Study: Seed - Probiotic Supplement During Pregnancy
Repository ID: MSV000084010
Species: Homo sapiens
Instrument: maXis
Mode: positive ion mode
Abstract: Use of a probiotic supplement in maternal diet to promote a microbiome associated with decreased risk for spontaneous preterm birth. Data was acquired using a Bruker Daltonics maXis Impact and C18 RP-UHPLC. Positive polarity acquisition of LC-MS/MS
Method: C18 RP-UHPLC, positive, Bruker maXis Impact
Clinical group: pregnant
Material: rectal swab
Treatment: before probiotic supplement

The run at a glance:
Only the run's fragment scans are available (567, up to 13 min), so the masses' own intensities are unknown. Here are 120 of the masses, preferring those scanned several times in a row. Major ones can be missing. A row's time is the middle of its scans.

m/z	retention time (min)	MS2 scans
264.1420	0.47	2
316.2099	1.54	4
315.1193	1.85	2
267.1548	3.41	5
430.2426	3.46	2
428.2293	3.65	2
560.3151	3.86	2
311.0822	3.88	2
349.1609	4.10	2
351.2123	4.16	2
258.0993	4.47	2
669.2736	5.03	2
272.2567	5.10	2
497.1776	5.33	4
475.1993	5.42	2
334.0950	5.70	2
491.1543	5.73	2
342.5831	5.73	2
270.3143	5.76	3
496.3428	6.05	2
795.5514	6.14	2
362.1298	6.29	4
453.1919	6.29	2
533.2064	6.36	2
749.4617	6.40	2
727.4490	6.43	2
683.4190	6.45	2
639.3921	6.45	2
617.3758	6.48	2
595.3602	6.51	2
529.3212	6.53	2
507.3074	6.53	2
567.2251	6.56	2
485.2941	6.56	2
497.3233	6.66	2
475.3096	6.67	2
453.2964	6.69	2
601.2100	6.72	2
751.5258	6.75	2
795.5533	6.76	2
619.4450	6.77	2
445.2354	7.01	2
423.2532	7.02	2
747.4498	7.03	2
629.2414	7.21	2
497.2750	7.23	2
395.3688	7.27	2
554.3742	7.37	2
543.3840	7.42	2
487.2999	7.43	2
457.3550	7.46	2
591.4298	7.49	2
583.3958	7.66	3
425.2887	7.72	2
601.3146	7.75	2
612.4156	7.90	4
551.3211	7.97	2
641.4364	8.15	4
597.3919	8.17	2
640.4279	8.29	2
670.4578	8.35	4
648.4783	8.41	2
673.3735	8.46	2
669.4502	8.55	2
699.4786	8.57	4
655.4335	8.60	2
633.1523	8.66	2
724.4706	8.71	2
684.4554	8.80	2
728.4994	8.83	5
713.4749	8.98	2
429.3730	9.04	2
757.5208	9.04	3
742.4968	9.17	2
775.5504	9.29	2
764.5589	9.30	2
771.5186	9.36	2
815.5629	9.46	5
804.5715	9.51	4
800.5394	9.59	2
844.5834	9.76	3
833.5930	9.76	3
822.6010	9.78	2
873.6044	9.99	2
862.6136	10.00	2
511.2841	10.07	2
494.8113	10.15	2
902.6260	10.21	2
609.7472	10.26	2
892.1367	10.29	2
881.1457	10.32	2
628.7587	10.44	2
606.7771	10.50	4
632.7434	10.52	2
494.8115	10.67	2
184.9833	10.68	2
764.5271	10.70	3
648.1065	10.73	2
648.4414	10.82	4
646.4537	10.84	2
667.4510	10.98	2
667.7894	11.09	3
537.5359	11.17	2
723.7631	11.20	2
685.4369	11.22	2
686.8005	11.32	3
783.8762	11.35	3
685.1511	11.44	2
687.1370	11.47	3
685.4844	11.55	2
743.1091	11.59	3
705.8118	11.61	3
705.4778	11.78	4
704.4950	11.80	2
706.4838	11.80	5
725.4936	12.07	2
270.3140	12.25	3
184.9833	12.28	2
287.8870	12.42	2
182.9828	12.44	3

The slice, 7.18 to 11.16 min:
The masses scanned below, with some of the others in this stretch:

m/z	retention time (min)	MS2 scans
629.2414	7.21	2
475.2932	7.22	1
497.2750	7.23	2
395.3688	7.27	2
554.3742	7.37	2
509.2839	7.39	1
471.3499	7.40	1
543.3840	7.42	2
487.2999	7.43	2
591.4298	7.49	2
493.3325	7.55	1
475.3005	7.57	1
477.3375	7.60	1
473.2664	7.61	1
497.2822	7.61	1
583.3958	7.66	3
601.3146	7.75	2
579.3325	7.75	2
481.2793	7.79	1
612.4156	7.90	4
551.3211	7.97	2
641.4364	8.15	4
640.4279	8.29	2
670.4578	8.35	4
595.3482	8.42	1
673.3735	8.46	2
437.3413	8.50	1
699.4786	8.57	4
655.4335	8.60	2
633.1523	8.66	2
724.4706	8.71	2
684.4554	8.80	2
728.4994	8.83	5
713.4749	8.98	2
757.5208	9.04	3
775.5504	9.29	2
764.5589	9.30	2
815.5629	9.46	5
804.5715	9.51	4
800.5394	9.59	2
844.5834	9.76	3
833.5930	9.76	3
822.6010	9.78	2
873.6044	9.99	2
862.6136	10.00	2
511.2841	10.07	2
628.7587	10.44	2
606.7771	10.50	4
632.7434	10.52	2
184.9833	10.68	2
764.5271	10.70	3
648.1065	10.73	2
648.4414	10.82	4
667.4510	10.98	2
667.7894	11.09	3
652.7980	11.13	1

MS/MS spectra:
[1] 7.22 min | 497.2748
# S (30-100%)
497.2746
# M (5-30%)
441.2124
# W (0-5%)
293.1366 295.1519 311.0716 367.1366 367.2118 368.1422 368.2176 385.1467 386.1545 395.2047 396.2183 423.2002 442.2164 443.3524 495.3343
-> C24H42NaO9+; most likely C24H42O9 as [M+Na]+. No structure assigned. Another ion of the same compound would help confirm this.

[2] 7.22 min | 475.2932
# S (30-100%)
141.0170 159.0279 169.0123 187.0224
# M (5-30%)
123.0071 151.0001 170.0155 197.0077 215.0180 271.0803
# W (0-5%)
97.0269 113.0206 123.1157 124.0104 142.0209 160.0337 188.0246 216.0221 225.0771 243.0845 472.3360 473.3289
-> Appears at about the same time as scan 1, and the two masses fit one molecule, C24H42O9, as [M+Na]+ there and [M+H]+ here. That would make the ion C24H43O9+.
Candidates for C24H42O9 [M+H]+, with the chance of each:
CCCCOC(=O)CC(C(=O)OCCCC)C(C(=O)OCCCC)C(O)C(=O)OCCCC (in silico): 0.12
something else: 0.88

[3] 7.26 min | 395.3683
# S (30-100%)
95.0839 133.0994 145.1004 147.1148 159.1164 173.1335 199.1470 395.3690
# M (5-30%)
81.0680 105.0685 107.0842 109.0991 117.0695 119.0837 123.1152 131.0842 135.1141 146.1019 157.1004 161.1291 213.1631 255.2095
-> Fragment formulas: 199.1470 C15H19+, 173.1335 C13H17+, 159.1164 C12H15+, 157.1004 C12H13+, 145.1004 C11H13+, 95.0839 C7H11+. Tentative composition C29H47+. Class: Steroids and steroid derivatives.
Candidates, with the chance of each:
Ikshusterol, CCC(CCC(C)C1CCC2C3C(O)C=C4CC(O)CCC4(C)C3CCC12C)C(C)C as [M+H-2H2O]+: 0.19
Stigmast-4-ene-3,6-diol, CCC(CCC(C)C1CCC2C3CC(O)C4=CC(O)CCC4(C)C3CCC12C)C(C)C as [M+H-2H2O]+: 0.04
CCC(CCC(C)C1CCC2C3C=CC4=CC=CCC4(C)C3CCC12C)C(C)C as [M+H]+: 0.04
something else: 0.73

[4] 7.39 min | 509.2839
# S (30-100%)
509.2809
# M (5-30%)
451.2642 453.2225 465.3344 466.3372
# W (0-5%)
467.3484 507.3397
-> Tentative composition C29H43NaO4P+. Another ion of the same compound would help confirm this.

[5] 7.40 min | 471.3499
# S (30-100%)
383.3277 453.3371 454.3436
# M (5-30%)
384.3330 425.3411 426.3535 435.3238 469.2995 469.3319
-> Fragment formulas: 453.3371 C30H45O3+, 435.3238 C30H43O2+, 425.3411 C29H45O2+, 383.3277 C27H43O+. C30H47O4+; most likely C30H46O4 as [M+H]+. No structure assigned.
Candidates for C30H46O4 [M+H]+, with the chance of each:
CC1(C)CCC2(C)CCC3(C)C(=CC4OC(=O)CC5(C)C(C(C)(C)C(=O)O)CCC3(C)C45)C2C1: 0.10
enoxolone, CC1(C(=O)O)CCC2(C)CCC3(C)C(=CC(=O)C4C5(C)CCC(O)C(C)(C)C5CCC43C)C2C1: 0.04
something else: 0.86

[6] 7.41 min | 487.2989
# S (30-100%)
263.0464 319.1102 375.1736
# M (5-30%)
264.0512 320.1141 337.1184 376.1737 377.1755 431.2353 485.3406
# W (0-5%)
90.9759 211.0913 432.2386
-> Assigned product ions: 431.2353 C25H36O4P+, 375.1736 C21H28O4P+, 319.1102 C17H20O4P+. Tentatively CC(C)(C)c1cc2c(c(C(C)(C)C)c1)OP(=O)(O)Oc1c(cc(C(C)(C)C)cc1C(C)(C)C)C2 (C29H43O4P, [M+H]+). Class: Organic phosphoric acids and derivatives.
Candidates for C29H43O4P [M+H]+, with the chance of each:
CC(C)(C)c1cc2c(c(C(C)(C)C)c1)OP(=O)(O)Oc1c(cc(C(C)(C)C)cc1C(C)(C)C)C2: 0.58
something else: 0.42

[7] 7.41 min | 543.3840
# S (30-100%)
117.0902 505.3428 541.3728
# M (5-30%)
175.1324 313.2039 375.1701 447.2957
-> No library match. Formula candidates: C29H55N2O5S+, score 0.13.

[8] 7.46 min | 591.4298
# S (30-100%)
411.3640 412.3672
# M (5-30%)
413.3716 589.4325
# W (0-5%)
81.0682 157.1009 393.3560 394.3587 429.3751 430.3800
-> C35H59O7+; most likely C35H58O7 as [M+H]+. No structure assigned. A better scan would help confirm this.
Candidates for C35H58O7 [M+H]+, with the chance of each:
CCC(CCC(C)C1CCC2C3C(=O)C=C4CC(OC5OC(CO)C(O)C(O)C5O)CCC4(C)C3CCC12C)C(C)C: 0.38
something else: 0.62

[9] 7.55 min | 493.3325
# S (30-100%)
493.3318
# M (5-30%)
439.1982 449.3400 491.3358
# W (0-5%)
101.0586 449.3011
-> Tentative composition C30H46NaO4+. Another ion of the same compound would help confirm this.

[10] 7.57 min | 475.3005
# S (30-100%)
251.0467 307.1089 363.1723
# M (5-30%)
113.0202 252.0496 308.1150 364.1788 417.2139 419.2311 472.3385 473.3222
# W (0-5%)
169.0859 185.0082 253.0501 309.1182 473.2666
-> Assigned product ions: 419.2311 C24H36O4P+, 363.1723 C20H28O4P+, 307.1089 C16H20O4P+. C28H44O4P+; most likely C28H43O4P as [M+H]+. No structure assigned. Class: Organic phosphoric acids and derivatives.

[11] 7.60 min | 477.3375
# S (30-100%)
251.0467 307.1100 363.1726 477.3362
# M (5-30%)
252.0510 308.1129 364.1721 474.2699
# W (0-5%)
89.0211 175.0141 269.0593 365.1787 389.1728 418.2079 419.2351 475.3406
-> Tentative composition C30H46NaO3+. Another ion of the same compound would help confirm this.

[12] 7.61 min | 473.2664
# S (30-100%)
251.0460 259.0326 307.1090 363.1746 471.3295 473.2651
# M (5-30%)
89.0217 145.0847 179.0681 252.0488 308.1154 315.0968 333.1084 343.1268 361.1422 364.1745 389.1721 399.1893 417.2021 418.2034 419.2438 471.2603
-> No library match. No confident formula. Mass differences fit C4H8 to 417.2021. Low-mass fragments fit 89.0217 C3H5O3+.

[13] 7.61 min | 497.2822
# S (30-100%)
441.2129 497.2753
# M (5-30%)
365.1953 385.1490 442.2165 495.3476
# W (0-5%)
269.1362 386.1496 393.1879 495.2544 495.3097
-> Elutes with scan 10, and the two masses fit one molecule, C28H43O4P, as [M+H]+ there and [M+Na]+ here. So this ion is probably C28H43NaO4P+.

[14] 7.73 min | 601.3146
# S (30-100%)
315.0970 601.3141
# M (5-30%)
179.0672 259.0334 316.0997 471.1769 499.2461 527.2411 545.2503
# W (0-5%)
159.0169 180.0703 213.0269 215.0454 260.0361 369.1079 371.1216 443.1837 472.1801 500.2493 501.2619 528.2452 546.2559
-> C28H51NaO10P+; most likely C28H51O10P as [M+Na]+. No structure assigned. A better scan would help confirm this.

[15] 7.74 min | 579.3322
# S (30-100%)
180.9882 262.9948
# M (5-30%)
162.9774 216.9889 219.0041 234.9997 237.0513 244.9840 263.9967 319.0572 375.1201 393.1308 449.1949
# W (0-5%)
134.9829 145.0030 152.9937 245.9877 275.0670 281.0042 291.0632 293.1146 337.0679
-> Appears at about the same time as scan 14, and the two masses fit one molecule, C28H51O10P, as [M+Na]+ there and [M+H]+ here. The ion is then C28H52O10P+.

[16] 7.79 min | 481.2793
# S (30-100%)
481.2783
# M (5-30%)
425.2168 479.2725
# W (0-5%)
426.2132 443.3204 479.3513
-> The ion is C24H42NaO8+. Another ion of the same compound would help confirm this.

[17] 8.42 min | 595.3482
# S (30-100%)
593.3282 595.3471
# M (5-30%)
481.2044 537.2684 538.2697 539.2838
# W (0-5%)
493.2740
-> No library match. Formula candidates: C30H52NaO10+, score 0.08. Mass differences fit C4H8 to 539.2838.

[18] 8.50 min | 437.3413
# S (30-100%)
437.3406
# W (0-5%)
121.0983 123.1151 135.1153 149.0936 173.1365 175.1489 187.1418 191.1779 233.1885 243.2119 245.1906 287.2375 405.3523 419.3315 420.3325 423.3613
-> Tentative composition C30H45O2+.

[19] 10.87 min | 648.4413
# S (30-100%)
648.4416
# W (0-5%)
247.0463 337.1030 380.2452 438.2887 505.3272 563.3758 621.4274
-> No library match. Formula candidates: C37H63NO6P+, score 0.12. Mass differences fit HCN to 621.4274.

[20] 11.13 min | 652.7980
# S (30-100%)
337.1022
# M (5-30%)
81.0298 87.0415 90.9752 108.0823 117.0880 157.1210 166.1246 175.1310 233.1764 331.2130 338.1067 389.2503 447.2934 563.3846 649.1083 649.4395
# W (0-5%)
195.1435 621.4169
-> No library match. No confident formula. Low-mass fragments fit 166.1246 C10H16NO+, 108.0823 C7H10N+.

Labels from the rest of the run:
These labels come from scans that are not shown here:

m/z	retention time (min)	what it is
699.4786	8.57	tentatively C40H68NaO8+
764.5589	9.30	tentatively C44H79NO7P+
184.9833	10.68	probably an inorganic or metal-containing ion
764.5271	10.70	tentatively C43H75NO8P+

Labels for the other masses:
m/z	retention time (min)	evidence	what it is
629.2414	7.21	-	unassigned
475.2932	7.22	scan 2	probably C24H42O9 [M+H]+
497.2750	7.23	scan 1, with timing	probably [M+Na]+ of the molecule that gives 475.2932 (C24H42O9)
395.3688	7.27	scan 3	tentatively C29H47+
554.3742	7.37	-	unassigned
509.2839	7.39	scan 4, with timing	probably [M+Na]+ of the molecule that gives 487.2999 (C29H43O4P), usually a lab contaminant
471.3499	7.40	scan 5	probably C30H46O4 [M+H]+
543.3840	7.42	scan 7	unassigned
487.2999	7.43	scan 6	tentatively CC(C)(C)c1cc2c(c(C(C)(C)C)c1)OP(=O)(O)Oc1c(cc(C(C)(C)C)cc1C(C)(C)C)C2, C29H43O4P [M+H]+, usually a lab contaminant
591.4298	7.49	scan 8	probably C35H58O7 [M+H]+
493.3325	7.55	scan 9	tentatively C30H46NaO4+
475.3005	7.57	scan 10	probably C28H43O4P [M+H]+
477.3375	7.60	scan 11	tentatively C30H46NaO3+
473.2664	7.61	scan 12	unassigned
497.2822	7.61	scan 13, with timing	probably [M+Na]+ of the molecule that gives 475.3005 (C28H43O4P)
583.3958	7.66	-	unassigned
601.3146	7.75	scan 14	probably C28H51O10P [M+Na]+
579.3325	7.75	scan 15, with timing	probably [M+H]+ of the molecule that gives 601.3146 (C28H51O10P)
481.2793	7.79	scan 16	probably C24H42NaO8+
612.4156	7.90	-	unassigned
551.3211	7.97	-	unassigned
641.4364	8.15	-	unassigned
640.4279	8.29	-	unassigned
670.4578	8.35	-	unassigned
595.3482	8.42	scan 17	unassigned
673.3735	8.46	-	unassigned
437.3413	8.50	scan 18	tentatively C30H45O2+
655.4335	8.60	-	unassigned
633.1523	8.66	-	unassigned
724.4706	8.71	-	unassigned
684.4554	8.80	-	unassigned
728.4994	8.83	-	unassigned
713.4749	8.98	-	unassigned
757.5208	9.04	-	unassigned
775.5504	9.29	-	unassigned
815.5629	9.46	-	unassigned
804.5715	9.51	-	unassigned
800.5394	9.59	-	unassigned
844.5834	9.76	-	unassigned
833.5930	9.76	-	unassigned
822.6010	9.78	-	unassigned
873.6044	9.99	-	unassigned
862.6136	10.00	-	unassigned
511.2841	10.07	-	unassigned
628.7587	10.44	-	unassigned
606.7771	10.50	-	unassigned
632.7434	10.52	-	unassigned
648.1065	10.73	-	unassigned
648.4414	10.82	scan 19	unassigned
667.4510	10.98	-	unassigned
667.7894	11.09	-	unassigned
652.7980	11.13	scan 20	unassigned

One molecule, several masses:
- At 7.22 min, 2 masses probably come from one molecule, C24H42O9: 475.2932 [M+H]+ and 497.2750 [M+Na]+.
- At 7.43 min, 2 masses probably come from one molecule, tentatively CC(C)(C)c1cc2c(c(C(C)(C)C)c1)OP(=O)(O)Oc1c(cc(C(C)(C)C)cc1C(C)(C)C)C2 (C29H43O4P), usually a lab contaminant: 487.2999 [M+H]+ and 509.2839 [M+Na]+.
- At 7.57 min, 2 masses probably come from one molecule, C28H43O4P: 475.3005 [M+H]+ and 497.2822 [M+Na]+.
- At 7.75 min, 2 masses probably come from one molecule, C28H51O10P: 601.3146 [M+Na]+ and 579.3325 [M+H]+.